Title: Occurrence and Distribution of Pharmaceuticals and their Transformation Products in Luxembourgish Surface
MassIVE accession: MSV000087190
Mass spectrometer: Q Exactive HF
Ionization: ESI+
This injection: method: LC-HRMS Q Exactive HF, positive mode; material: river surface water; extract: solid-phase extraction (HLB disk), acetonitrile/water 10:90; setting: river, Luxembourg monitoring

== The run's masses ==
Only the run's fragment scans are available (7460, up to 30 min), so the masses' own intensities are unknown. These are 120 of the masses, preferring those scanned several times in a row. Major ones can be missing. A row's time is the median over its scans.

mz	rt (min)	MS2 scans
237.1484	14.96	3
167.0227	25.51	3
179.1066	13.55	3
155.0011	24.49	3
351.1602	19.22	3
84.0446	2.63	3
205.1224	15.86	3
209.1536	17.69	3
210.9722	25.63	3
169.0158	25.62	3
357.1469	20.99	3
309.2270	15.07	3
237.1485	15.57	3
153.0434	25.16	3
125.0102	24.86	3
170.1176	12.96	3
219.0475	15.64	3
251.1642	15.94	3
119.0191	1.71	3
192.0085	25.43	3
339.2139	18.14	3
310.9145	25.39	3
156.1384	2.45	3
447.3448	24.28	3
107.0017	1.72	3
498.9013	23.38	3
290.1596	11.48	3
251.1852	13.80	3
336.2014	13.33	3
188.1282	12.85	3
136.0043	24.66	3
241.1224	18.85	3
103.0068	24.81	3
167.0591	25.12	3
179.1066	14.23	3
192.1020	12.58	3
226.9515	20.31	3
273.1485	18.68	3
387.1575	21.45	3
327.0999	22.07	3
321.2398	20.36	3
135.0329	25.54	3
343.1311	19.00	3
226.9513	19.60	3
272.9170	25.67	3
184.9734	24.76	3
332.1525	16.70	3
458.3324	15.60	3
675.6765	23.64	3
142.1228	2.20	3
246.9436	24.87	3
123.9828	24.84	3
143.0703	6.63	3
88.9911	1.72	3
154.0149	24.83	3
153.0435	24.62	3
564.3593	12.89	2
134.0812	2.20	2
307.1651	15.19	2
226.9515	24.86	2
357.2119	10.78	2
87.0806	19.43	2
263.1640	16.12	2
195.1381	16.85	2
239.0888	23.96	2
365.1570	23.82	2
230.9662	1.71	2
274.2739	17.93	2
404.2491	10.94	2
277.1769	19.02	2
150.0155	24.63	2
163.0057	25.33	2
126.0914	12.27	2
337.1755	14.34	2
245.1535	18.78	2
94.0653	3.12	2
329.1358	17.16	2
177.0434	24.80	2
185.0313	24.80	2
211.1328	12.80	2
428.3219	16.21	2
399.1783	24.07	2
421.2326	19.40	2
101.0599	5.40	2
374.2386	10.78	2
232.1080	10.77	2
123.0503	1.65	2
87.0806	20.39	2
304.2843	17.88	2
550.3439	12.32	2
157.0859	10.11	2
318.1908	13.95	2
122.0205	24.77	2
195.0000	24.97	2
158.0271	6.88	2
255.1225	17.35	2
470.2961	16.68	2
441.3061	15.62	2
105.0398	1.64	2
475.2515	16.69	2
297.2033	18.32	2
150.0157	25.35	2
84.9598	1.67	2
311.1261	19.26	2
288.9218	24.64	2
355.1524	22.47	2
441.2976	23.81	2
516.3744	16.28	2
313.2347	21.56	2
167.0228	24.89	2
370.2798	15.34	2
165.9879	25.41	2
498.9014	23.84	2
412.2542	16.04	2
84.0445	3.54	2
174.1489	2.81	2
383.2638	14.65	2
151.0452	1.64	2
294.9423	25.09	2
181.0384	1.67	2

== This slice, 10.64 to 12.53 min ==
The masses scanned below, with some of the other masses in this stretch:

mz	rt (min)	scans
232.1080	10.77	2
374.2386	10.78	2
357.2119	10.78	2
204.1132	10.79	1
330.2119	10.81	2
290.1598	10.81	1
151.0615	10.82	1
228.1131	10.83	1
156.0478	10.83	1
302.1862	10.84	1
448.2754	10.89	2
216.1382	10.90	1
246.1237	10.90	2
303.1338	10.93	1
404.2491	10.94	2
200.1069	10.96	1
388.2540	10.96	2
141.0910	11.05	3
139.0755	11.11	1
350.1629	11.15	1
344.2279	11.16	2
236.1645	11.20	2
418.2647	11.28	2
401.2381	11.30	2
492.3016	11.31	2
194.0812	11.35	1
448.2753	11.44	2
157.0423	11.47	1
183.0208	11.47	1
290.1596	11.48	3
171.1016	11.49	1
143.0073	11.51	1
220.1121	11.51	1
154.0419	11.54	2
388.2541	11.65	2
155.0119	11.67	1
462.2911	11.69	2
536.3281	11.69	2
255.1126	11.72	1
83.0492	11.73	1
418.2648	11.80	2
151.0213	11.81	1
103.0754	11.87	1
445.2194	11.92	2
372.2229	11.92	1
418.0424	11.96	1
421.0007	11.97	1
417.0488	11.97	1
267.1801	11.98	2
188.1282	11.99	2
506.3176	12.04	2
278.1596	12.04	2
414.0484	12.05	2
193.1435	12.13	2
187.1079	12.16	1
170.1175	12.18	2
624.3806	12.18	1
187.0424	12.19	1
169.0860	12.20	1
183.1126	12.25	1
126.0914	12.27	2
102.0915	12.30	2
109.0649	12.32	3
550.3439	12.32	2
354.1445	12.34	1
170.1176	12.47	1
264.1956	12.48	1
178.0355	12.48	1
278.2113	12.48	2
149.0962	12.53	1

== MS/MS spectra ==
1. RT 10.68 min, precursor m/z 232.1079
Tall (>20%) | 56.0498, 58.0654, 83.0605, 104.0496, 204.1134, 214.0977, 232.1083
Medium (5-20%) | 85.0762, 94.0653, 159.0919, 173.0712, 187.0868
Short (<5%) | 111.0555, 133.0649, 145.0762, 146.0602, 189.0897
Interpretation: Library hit: 4-Formylaminoantipyrine; C12H13N3O2; [M+H]+; N(C=O)c1c(C)n(C)n(-c2ccccc2)c1=O. (Organoheterocyclic compounds / Azoles).
Peak formulas, by exact mass: 56.0498: C3H6N+ (C9H8N2O2 lost) | 58.0654: C3H8N+ (C9H6N2O2 lost) | 83.0605: C4H7N2+ (C8H7NO2 lost) | 85.0762: C4H9N2+ (C8H5NO2 lost) | 94.0653: C6H8N+ (C6H6N2O2 lost) | 104.0496: C7H6N+ (C5H8N2O2 lost) | 111.0555: C5H7N2O+ (C7H7NO lost) | 145.0762: C9H9N2+ (C3H5NO2 lost) | 146.0602: C9H8NO+ (C3H6N2O lost) | 159.0919: C10H11N2+ (C2H3NO2 lost) | 173.0712: C10H9N2O+ (C2H5NO lost) | 187.0868: C11H11N2O+ (CH3NO lost) | 204.1134: C11H14N3O+ (CO lost) | 214.0977: C12H12N3O+ (H2O lost) | 232.1083: C12H14N3O2+ precursor

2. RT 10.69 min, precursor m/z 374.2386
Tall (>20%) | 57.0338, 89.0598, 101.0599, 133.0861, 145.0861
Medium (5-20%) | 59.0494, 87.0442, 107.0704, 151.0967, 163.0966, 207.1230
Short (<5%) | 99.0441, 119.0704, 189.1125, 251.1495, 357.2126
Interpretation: [M+NH4]+ of C15H32O9; a weak lead is 1,3-bis[2-[2-(2-hydroxyethoxy)ethoxy]ethoxy]propan-2-ol, OCCOCCOCCOCC(O)COCCOCCOCCO or something close to it. Estimated probability 0.51. Class: Glycerolipids.
Ranked candidates for C15H32O9 [M+NH4]+: 1,3-bis[2-[2-(2-hydroxyethoxy)ethoxy]ethoxy]propan-2-ol, OCCOCCOCCOCC(O)COCCOCCOCCO: 32% | OCCOCCOCC(COCCOCCO)OCCOCCO: 7% | OCCOCCOCCOCCOCCOCCOCC(O)CO: 4% | not listed: 57%
Peak formulas, by exact mass: 57.0338: C3H5O+ | 59.0494: C3H7O+ | 87.0442: C4H7O2+ | 89.0598: C4H9O2+ | 101.0599: C5H9O2+ | 107.0704: C4H11O3+ | 133.0861: C6H13O3+ | 145.0861: C7H13O3+ | 151.0967: C6H15O4+ | 163.0966: C7H15O4+

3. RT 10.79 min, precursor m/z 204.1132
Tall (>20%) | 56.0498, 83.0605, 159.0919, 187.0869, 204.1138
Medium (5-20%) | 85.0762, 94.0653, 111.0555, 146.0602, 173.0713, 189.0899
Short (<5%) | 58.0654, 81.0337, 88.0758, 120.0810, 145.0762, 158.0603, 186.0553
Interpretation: Putatively 4-Aminoantipyrine (C11H13N3O, [M+H]+): Cc1c(N)c(=O)n(-c2ccccc2)n1C. Belongs to Organoheterocyclic compounds / Azoles.
Peak formulas, by exact mass: 56.0498: C3H6N+ (C8H8N2O lost) | 58.0654: C3H8N+ (C8H6N2O lost) | 83.0605: C4H7N2+ (C7H7NO lost) | 85.0762: C4H9N2+ (C7H5NO lost) | 94.0653: C6H8N+ (C5H6N2O lost) | 111.0555: C5H7N2O+ (C6H7N lost) | 145.0762: C9H9N2+ (C2H5NO lost) | 146.0602: C9H8NO+ (C2H6N2 lost) | 158.0603: C10H8NO+ (CH6N2 lost) | 159.0919: C10H11N2+ (CH3NO lost) | 173.0713: C10H9N2O+ (CH5N lost) | 187.0869: C11H11N2O+ (NH3 lost) | 204.1138: C11H14N3O+ precursor

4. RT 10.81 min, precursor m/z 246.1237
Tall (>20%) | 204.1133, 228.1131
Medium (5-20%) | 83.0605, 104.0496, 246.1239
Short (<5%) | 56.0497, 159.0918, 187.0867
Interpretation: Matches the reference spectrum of 4-Acetamidoantipyrine. Formula C13H15N3O2, ion [M+H]+, structure CC(=O)Nc1c(C)n(C)n(-c2ccccc2)c1=O. Compound class: Azoles.
Peak formulas, by exact mass: 56.0497: C3H6N+ (C10H10N2O2 lost) | 83.0605: C4H7N2+ (C9H9NO2 lost) | 104.0496: C7H6N+ (C6H10N2O2 lost) | 159.0918: C10H11N2+ (C3H5NO2 lost) | 187.0867: C11H11N2O+ (*c1c(C)n(C)n(-c2ccccc2)c1=O) | 204.1133: C11H14N3O+ (C2H2O lost) | 228.1131: C13H14N3O+ (H2O lost) | 246.1239: C13H16N3O2+ precursor

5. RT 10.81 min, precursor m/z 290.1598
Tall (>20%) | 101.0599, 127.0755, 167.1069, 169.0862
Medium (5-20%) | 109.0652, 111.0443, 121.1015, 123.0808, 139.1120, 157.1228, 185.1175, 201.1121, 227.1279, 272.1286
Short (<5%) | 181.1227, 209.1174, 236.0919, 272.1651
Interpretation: Ion C13H24NO6+, likely [M+NH4]+ of C13H20O6; structure open. Estimated probability 0.91.
Ranked candidates for C13H20O6 [M+NH4]+: 6,8-dioxotridecanedioic acid, O=C(O)CCCCC(=O)CC(=O)CCCCC(=O)O: 5% | CCC1CC(=O)OC(C)CC(=O)OC(C)CC(=O)O1: 3% | CC(C)(CC(=O)CC(=O)CC(C)(C)C(=O)O)C(=O)O (in silico): 3% | not listed: 89%
Peak formulas, by exact mass: 101.0599: C5H9O2+ (C8H15NO4 lost) | 109.0652: C7H9O+ (C6H15NO5 lost) | 111.0443: C6H7O2+ (C7H17NO4 lost) | 121.1015: C9H13+ (C4H11NO6 lost) | 123.0808: C8H11O+ (C5H13NO5 lost) | 127.0755: C7H11O2+ (C6H13NO4 lost) | 139.1120: C9H15O+ (C4H9NO5 lost) | 157.1228: C9H17O2+ (C4H7NO4 lost) | 167.1069: C10H15O2+ (C3H9NO4 lost) | 169.0862: C9H13O3+ (C4H11NO3 lost) | 181.1227: C11H17O2+ (C2H7NO4 lost) | 185.1175: C10H17O3+ (C3H7NO3 lost) | 201.1121: C10H17O4+ (C3H7NO2 lost) | 209.1174: C12H17O3+ | 227.1279: C12H19O4+ (CH5NO2 lost)

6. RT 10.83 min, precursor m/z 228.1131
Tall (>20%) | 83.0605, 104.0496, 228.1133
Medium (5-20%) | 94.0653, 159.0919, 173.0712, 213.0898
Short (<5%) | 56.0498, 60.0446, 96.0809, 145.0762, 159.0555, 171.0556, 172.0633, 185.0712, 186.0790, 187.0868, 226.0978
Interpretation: Composition C13H14N3O+; not identified further. Estimated probability 1.00.
Peak formulas, by exact mass: 56.0498: C3H6N+ (C10H8N2O lost) | 60.0446: C2H6NO+ (C11H8N2 lost) | 83.0605: C4H7N2+ (C9H7NO lost) | 94.0653: C6H8N+ (C7H6N2O lost) | 96.0809: C6H10N+ (C7H4N2O lost) | 104.0496: C7H6N+ (C6H8N2O lost) | 145.0762: C9H9N2+ (C4H5NO lost) | 159.0555: C9H7N2O+ (C4H7N lost) | 159.0919: C10H11N2+ (C3H3NO lost) | 171.0556: C10H7N2O+ (C3H7N lost) | 172.0633: C10H8N2O+• | 173.0712: C10H9N2O+ (C3H5N lost) | 185.0712: C11H9N2O+ (C2H5N lost) | 186.0790: C11H10N2O+• | 187.0868: C11H11N2O+ (C2H3N lost) | 213.0898: C12H11N3O+• | 228.1133: C13H14N3O+ precursor

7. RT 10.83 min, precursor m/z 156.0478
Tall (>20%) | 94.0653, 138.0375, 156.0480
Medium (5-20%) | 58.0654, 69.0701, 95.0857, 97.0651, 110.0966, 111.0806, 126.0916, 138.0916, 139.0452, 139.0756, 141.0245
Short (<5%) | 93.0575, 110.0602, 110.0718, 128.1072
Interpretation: Ion C7H10NOS+, likely [M+H]+ of C7H9NOS; structure open. Estimated probability 0.88.
Ranked candidates for C7H9NOS [M+H]+: N-(2-methylsulfanylphenyl)hydroxylamine, CSc1ccccc1NO: 34% | 2-methylsulfinylaniline, CS(=O)c1ccccc1N: 4% | not listed: 62%
Peak formulas, by exact mass: 58.0654: C3H8N+ (C4H2OS lost) | 69.0701: C5H9+ (C2HNOS lost) | 94.0653: C6H8N+ (CH2OS lost) | 97.0651: C6H9O+ (CHNS lost) | 138.0375: C7H8NS+ (H2O lost) | 139.0452: C7H9NS+• | 156.0480: C7H10NOS+ precursor

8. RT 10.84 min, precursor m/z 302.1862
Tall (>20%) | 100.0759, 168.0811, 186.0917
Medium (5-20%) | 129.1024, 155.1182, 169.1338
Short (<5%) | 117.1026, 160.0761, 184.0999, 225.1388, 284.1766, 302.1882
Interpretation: Ion C17H24N3O2+, likely [M+H]+ of C17H23N3O2; structure open. Estimated probability 0.83.
Peak formulas, by exact mass: 100.0759: C5H10NO+ | 129.1024: C6H13N2O+ (C11H11NO lost) | 155.1182: C8H15N2O+ (C9H9NO lost) | 168.0811: C12H10N+ (C5H14N2O2 lost) | 169.1338: C9H17N2O+ (C8H7NO lost) | 186.0917: C12H12NO+ (C5H12N2O lost) | 302.1882: C17H24N3O2+ precursor

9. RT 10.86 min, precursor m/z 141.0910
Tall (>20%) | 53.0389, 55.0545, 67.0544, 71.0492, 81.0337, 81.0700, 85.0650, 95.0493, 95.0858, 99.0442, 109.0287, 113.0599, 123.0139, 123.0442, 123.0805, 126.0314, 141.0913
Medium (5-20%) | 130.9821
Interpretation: Ion C8H13O2+, likely [M+H]+ of C8H12O2; structure open. Estimated probability 0.84.
Peak formulas, by exact mass: 53.0389: C4H5+ (C4H8O2 lost) | 55.0545: C4H7+ (C4H6O2 lost) | 67.0544: C5H7+ (C3H6O2 lost) | 71.0492: C4H7O+ (C4H6O lost) | 81.0337: C5H5O+ (C3H8O lost) | 81.0700: C6H9+ (C2H4O2 lost) | 85.0650: C5H9O+ (C3H4O lost) | 95.0493: C6H7O+ (C2H6O lost) | 95.0858: C7H11+ (CH2O2 lost) | 99.0442: C5H7O2+ (C3H6 lost) | 113.0599: C6H9O2+ (C2H4 lost) | 123.0805: C8H11O+ (H2O lost) | 141.0913: C8H13O2+ precursor

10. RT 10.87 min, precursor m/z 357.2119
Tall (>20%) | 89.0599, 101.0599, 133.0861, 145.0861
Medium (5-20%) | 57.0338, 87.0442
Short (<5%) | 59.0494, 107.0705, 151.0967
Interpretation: Elutes with scan 2, and the two masses fit one molecule, C15H32O9, as [M+NH4]+ there and [M+H]+ here. So this ion is probably C15H33O9+.
Ranked candidates for C15H32O9 [M+H]+: 1,3-bis[2-[2-(2-hydroxyethoxy)ethoxy]ethoxy]propan-2-ol, OCCOCCOCCOCC(O)COCCOCCOCCO: 10% | OCCOCCOCCOCCOCC(O)COCCOCCO (in silico): 7% | not listed: 83%
Peak formulas, by exact mass: 57.0338: C3H5O+ | 87.0442: C4H7O2+ | 89.0599: C4H9O2+ | 101.0599: C5H9O2+ | 133.0861: C6H13O3+ | 145.0861: C7H13O3+

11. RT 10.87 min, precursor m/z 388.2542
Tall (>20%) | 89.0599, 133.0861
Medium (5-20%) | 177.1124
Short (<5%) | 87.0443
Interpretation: Octaethylene glycol, OCCOCCOCCOCCOCCOCCOCCOCCO or a close isomer (C16H34O9, [M+NH4]+). Estimated probability 0.93. Class: Organooxygen compounds.
Ranked candidates for C16H34O9 [M+NH4]+: Octaethylene glycol, OCCOCCOCCOCCOCCOCCOCCOCCO: 46% | not listed: 54%
Peak formulas, by exact mass: 89.0599: C4H9O2+ | 133.0861: C6H13O3+ | 177.1124: C8H17O4+

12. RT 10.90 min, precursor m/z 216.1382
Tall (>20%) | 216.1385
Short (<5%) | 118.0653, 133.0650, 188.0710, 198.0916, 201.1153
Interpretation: Composition C14H18NO+; not identified further. Estimated probability 0.99.
Peak formulas, by exact mass: 118.0653: C8H8N+ (C6H10O lost) | 133.0650: C9H9O+ (C5H9N lost) | 201.1153: C13H15NO+• | 216.1385: C14H18NO+ precursor

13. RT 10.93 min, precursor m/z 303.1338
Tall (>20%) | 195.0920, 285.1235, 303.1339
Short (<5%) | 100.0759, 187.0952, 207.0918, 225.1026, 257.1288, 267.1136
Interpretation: Composition C16H19N2O4+; not identified further. Estimated probability 0.99.
Ranked candidates for C16H18N2O4 [M+H]+: Aspergillspin B, OCC(O)C(O)CC(O)c1nccc2c1[nH]c1ccccc12: 39% | not listed: 61%
Peak formulas, by exact mass: 195.0920: C13H11N2+ (C3H8O4 lost) | 285.1235: C16H17N2O3+ (H2O lost) | 303.1339: C16H19N2O4+ precursor

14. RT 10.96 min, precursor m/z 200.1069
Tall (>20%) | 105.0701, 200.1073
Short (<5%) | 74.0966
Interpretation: Composition C13H14NO+; not identified further. Estimated probability 0.99.
Peak formulas, by exact mass: 105.0701: C8H9+ (C5H5NO lost) | 200.1073: C13H14NO+ precursor

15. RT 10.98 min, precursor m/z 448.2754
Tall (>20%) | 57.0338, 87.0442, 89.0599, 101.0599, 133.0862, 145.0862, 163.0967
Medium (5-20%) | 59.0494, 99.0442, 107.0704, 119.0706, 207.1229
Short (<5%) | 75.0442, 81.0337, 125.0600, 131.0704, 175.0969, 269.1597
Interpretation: Ion C18H42NO11+, likely [M+NH4]+ of C18H38O11; structure open. Estimated probability 0.98. Class: Organooxygen compounds.
Peak formulas, by exact mass: 57.0338: C3H5O+ | 59.0494: C3H7O+ | 75.0442: C3H7O2+ | 87.0442: C4H7O2+ | 89.0599: C4H9O2+ | 99.0442: C5H7O2+ | 101.0599: C5H9O2+ | 107.0704: C4H11O3+ | 119.0706: C5H11O3+ | 131.0704: C6H11O3+ | 133.0862: C6H13O3+ | 145.0862: C7H13O3+ | 163.0967: C7H15O4+ | 175.0969: C8H15O4+ | 207.1229: C9H19O5+ | 269.1597: C11H25O7+ (C7H17NO4 lost)

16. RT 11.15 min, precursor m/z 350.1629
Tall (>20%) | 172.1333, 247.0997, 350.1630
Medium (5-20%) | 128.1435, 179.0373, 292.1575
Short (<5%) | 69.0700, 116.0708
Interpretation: Ion C18H25ClN3O2+, likely [M+H]+ of C18H24ClN3O2; structure open. Estimated probability 0.99. Class: Quinolines and derivatives.
Ranked candidates for C18H24ClN3O2 [M+H]+: CCN(CCCC(C)Nc1ccnc2cc(Cl)ccc12)CC(=O)O (in silico): 19% | not listed: 81%
Peak formulas, by exact mass: 128.1435: C8H18N+ | 172.1333: C9H18NO2+ (C9H7ClN2 lost) | 179.0373: C9H8ClN2+ (C9H17NO2 lost) | 247.0997: C14H16ClN2+ (C4H9NO2 lost) | 292.1575: C16H23ClN3+ (C2H2O2 lost) | 350.1630: C18H25ClN3O2+ precursor

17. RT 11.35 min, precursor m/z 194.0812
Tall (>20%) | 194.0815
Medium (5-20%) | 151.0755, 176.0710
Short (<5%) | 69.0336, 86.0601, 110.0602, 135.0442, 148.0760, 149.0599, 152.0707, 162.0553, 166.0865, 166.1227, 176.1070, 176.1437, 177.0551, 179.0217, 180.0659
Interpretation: Composition C10H12NO3+; not identified further. Estimated probability 0.99.
Peak formulas, by exact mass: 69.0336: C4H5O+ (C6H7NO2 lost) | 86.0601: C4H8NO+ (C6H4O2 lost) | 110.0602: C6H8NO+ (C4H4O2 lost) | 135.0442: C8H7O2+ (C2H5NO lost) | 148.0760: C9H10NO+ (CH2O2 lost) | 149.0599: C9H9O2+ (CH3NO lost) | 151.0755: C9H11O2+ (HNCO lost) | 152.0707: C8H10NO2+ (C2H2O lost) | 162.0553: C9H8NO2+ (CH4O lost) | 166.0865: C9H12NO2+ (CO lost) | 176.0710: C10H10NO2+ (H2O lost) | 177.0551: C10H9O3+ (NH3 lost) | 180.0659: C9H10NO3+ (CH2 lost) | 194.0815: C10H12NO3+ precursor

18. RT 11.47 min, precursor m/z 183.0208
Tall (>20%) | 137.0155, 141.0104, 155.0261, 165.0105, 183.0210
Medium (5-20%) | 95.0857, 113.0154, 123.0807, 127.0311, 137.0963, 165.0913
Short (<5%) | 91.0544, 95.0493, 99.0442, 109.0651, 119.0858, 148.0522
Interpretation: Ion C9H8ClO2+, likely [M+H]+ of C9H7ClO2; structure open. Estimated probability 0.72.
Peak formulas, by exact mass: 113.0154: C6H6Cl+ (C3H2O2 lost) | 127.0311: C7H8Cl+ (C2O2 lost) | 137.0155: C8H6Cl+ (CH2O2 lost) | 141.0104: C7H6ClO+ (C2H2O lost) | 155.0261: C8H8ClO+ (CO lost) | 165.0105: C9H6ClO+ (H2O lost) | 183.0210: C9H8ClO2+ precursor

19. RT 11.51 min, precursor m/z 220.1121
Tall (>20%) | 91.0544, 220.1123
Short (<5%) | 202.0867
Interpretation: Composition C16H14N+; not identified further. Estimated probability 0.98.
Peak formulas, by exact mass: 91.0544: C7H7+ (C9H7N lost) | 220.1123: C16H14N+ precursor

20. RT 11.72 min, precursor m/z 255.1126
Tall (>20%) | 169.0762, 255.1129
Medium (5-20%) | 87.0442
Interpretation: Best ion formula, uncertain: C15H15N2O2+. Estimated probability 0.65.
Peak formulas, by exact mass: 87.0442: C4H7O2+ (C11H8N2 lost) | 169.0762: C11H9N2+ (C4H6O2 lost) | 255.1129: C15H15N2O2+ precursor

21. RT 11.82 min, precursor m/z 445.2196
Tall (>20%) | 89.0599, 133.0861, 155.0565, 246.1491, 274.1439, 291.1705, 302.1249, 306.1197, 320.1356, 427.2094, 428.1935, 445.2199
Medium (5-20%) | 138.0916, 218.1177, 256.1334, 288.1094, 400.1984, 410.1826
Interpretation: Ion C21H29N6O5+, likely [M+H]+ of C21H28N6O5; structure open. Estimated probability 0.82.
Peak formulas, by exact mass: 138.0916: C8H12NO+ | 155.0565: C5H7N4O2+ | 218.1177: C13H16NO2+ | 246.1491: C15H20NO2+ (C6H9N5O3 lost) | 256.1334: C16H18NO2+ (C5H11N5O3 lost) | 274.1439: C16H20NO3+ (C5H9N5O2 lost) | 288.1094: C13H14N5O3+ (C8H15NO2 lost) | 291.1705: C16H23N2O3+ (C5H6N4O2 lost) | 302.1249: C14H16N5O3+ (C7H13NO2 lost) | 306.1197: C13H16N5O4+ (C8H13NO lost) | 320.1356: C14H18N5O4+ (C7H11NO lost) | 400.1984: C20H26N5O4+ (CH3NO lost) | 410.1826: C21H24N5O4+ (H2O + NH3 lost) | 427.2094: C21H27N6O4+ (H2O lost) | 428.1935: C21H26N5O5+ (NH3 lost) | 445.2199: C21H29N6O5+ precursor

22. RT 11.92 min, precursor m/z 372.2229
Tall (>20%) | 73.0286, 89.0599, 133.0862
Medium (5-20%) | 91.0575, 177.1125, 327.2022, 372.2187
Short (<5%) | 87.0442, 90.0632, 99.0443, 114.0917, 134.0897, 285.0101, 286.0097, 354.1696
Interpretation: Ion C15H34NO9+, likely [M+NH4]+ of C15H30O9; structure open. Estimated probability 0.97. Class: Carboxylic acids and derivatives.
Ranked candidates for C15H30O9 [M+NH4]+: O=COCCOCCOCCOCCOCCOCCOCCO (in silico): 22% | O=C(O)CCOCCOCCOCCOCCOCCOCCO: 5% | not listed: 73%
Peak formulas, by exact mass: 73.0286: C3H5O2+ | 89.0599: C4H9O2+ | 133.0862: C6H13O3+ | 177.1125: C8H17O4+ (C7H17NO5 lost) | 327.2022: C14H31O8+ (CH3NO lost)

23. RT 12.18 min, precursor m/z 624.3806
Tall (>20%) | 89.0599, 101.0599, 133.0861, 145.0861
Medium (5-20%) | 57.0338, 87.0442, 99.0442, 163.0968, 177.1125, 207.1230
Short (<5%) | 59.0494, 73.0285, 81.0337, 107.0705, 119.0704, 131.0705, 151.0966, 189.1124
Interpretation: Ion C26H58NO15+, likely [M+NH4]+ of C26H54O15; structure open. Estimated probability 0.96.
Peak formulas, by exact mass: 57.0338: C3H5O+ | 87.0442: C4H7O2+ | 89.0599: C4H9O2+ | 99.0442: C5H7O2+ | 101.0599: C5H9O2+ | 107.0705: C4H11O3+ | 133.0861: C6H13O3+ | 145.0861: C7H13O3+ | 163.0968: C7H15O4+ | 177.1125: C8H17O4+ | 189.1124: C9H17O4+ | 207.1230: C9H19O5+

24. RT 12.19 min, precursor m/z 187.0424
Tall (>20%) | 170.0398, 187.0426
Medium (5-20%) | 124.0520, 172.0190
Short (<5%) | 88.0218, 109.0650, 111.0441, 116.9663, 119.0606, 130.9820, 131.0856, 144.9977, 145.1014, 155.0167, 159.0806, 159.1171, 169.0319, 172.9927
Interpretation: Ion C8H11O3S+, likely [M+H]+ of C8H10O3S; structure open. Estimated probability 0.96. Class: Phenols.
Ranked candidates for C8H10O3S [M+H]+: COc1cc([S+](C)[O-])ccc1O (in silico): 16% | not listed: 84%
Peak formulas, by exact mass: 124.0520: C7H8O2+• | 155.0167: C7H7O2S+ (CH4O lost) | 169.0319: C8H9O2S+ (H2O lost) | 170.0398: C8H10O2S+• | 172.0190: C7H8O3S+• | 187.0426: C8H11O3S+ precursor

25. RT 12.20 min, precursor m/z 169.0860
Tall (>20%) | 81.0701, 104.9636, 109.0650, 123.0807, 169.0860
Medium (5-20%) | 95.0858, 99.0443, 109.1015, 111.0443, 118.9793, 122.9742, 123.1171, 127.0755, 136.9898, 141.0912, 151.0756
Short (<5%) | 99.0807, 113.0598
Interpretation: Composition C9H13O3+; not identified further. Estimated probability 1.00.
Ranked candidates for C9H12O3 [M+H]+: 3-methyl-2-(3-oxobutyl)-2H-furan-5-one, CC(=O)CCC1OC(=O)C=C1C: 18% | Epoxyoxophorone, CC1(C)CC(=O)C2OC2(C)C1=O: 4% | 2-(3-oxobutyl)cyclopentane-1,3-dione, CC(=O)CCC1C(=O)CCC1=O: 3% | CC(=O)CCC1=C(C)COC1=O (in silico): 3% | not listed: 72%
Peak formulas, by exact mass: 81.0701: C6H9+ (C3H4O3 lost) | 95.0858: C7H11+ (C2H2O3 lost) | 99.0443: C5H7O2+ (C4H6O lost) | 99.0807: C6H11O+ (C3H2O2 lost) | 109.0650: C7H9O+ (C2H4O2 lost) | 111.0443: C6H7O2+ (C3H6O lost) | 113.0598: C6H9O2+ (C3H4O lost) | 123.0807: C8H11O+ (CH2O2 lost) | 127.0755: C7H11O2+ (C2H2O lost) | 141.0912: C8H13O2+ (CO lost) | 151.0756: C9H11O2+ (H2O lost) | 169.0860: C9H13O3+ precursor

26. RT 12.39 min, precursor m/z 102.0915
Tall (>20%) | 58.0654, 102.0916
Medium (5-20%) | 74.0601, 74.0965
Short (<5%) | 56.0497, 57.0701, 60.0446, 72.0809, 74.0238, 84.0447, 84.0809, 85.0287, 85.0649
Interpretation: Composition C5H12NO+; not identified further. Estimated probability 1.00.
Peak formulas, by exact mass: 56.0497: C3H6N+ (C2H6O lost) | 57.0701: C4H9+ (CH3NO lost) | 58.0654: C3H8N+ (C2H4O lost) | 72.0809: C4H10N+ (CH2O lost) | 74.0601: C3H8NO+ (C2H4 lost) | 74.0965: C4H12N+ (CO lost) | 84.0809: C5H10N+ (H2O lost) | 102.0916: C5H12NO+ precursor

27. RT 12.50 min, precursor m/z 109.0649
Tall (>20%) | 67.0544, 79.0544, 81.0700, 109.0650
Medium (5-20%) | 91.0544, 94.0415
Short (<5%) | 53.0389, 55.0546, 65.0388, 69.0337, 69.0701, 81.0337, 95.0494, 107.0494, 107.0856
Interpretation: Composition C7H9O+; not identified further. Estimated probability 1.00.
Peak formulas, by exact mass: 53.0389: C4H5+ (C3H4O lost) | 55.0546: C4H7+ (C3H2O lost) | 65.0388: C5H5+ (C2H4O lost) | 67.0544: C5H7+ (C2H2O lost) | 69.0337: C4H5O+ (C3H4 lost) | 79.0544: C6H7+ (CH2O lost) | 81.0337: C5H5O+ (C2H4 lost) | 81.0700: C6H9+ (CO lost) | 91.0544: C7H7+ (H2O lost) | 94.0415: C6H6O+• | 95.0494: C6H7O+ (CH2 lost) | 109.0650: C7H9O+ precursor

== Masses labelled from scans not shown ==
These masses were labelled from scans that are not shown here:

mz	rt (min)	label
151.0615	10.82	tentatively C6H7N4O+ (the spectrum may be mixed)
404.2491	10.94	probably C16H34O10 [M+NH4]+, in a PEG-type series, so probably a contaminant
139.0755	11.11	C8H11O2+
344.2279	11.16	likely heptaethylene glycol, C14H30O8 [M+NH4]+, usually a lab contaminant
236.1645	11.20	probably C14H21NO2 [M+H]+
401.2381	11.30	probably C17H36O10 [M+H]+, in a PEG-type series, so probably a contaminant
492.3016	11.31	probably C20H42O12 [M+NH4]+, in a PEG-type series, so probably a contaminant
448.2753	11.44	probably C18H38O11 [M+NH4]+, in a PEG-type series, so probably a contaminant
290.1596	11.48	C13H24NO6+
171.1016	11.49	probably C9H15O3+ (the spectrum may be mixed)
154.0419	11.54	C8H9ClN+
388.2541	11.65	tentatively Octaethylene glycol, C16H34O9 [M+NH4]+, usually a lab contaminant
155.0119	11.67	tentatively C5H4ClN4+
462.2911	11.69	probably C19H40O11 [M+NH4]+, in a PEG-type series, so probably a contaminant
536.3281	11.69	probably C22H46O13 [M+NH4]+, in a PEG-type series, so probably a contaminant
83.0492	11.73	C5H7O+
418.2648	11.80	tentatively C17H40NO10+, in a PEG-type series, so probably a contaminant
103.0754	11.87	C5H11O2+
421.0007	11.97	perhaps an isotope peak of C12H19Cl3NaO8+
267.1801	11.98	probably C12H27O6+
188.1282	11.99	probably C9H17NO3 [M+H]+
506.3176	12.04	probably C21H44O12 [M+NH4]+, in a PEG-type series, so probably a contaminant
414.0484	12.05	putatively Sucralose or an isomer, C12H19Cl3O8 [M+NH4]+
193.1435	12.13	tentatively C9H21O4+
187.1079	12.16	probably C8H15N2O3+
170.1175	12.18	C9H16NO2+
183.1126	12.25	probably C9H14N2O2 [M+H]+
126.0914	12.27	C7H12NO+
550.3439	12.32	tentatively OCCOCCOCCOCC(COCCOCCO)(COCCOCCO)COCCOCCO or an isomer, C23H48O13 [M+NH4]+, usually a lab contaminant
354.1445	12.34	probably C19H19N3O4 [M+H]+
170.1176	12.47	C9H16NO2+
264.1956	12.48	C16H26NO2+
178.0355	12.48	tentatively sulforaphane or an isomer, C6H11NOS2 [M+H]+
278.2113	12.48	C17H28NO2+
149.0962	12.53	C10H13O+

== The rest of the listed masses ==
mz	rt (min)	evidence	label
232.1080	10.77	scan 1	putatively 4-Formylaminoantipyrine, C12H13N3O2 [M+H]+
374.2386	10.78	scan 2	tentatively 1,3-bis[2-[2-(2-hydroxyethoxy)ethoxy]ethoxy]propan-2-ol or an isomer, C15H32O9 [M+NH4]+, usually a lab contaminant
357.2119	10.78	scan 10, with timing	probably [M+H]+ of the molecule that gives 374.2386 (C15H32O9), usually a lab contaminant
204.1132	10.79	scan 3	putatively 4-Aminoantipyrine, C11H13N3O [M+H]+
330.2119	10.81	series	likely an ethoxylated polymer, one of a series with steps of C2H4O
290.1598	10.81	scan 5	probably C13H20O6 [M+NH4]+
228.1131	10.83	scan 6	C13H14N3O+
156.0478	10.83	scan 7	probably C7H9NOS [M+H]+
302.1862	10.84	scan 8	probably C17H23N3O2 [M+H]+
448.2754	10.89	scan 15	probably C18H38O11 [M+NH4]+, in a PEG-type series, so probably a contaminant
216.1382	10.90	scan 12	C14H18NO+
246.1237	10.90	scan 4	putatively 4-Acetamidoantipyrine, C13H15N3O2 [M+H]+
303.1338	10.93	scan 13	C16H19N2O4+
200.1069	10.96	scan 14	C13H14NO+
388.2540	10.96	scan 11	Octaethylene glycol or an isomer, C16H34O9 [M+NH4]+, usually a lab contaminant
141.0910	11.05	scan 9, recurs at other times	probably C8H12O2 [M+H]+ (perhaps background, or a peak's tail)
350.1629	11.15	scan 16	probably C18H24ClN3O2 [M+H]+
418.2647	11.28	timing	probably [M+NH4]+ of the molecule that gives 401.2381 (C17H36O10), in a PEG-type series, so probably a contaminant
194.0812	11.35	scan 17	C10H12NO3+
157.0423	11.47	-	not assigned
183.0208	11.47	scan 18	probably C9H7ClO2 [M+H]+
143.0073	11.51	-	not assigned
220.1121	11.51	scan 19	C16H14N+
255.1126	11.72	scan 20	tentatively C15H15N2O2+
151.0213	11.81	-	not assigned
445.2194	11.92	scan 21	probably C21H28N6O5 [M+H]+
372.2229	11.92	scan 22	probably C15H30O9 [M+NH4]+
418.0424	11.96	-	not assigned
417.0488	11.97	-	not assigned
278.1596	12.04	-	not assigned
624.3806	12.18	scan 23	probably C26H54O15 [M+NH4]+, in a PEG-type series, so probably a contaminant
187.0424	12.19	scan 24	probably C8H10O3S [M+H]+
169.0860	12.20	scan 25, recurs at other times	C9H13O3+ (perhaps background, or a peak's tail)
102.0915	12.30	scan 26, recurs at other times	C5H12NO+ (perhaps background, or a peak's tail)
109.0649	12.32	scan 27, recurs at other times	C7H9O+ (perhaps background, or a peak's tail)

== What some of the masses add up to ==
- At 10.78 min, 2 masses probably come from one molecule, tentatively 1,3-bis[2-[2-(2-hydroxyethoxy)ethoxy]ethoxy]propan-2-ol or an isomer (C15H32O9), usually a lab contaminant: 374.2386 [M+NH4]+ and 357.2119 [M+H]+.
- At 11.30 min, 2 masses probably come from one molecule, C17H36O10, in a PEG-type series, so probably a contaminant: 401.2381 [M+H]+ and 418.2647 [M+NH4]+.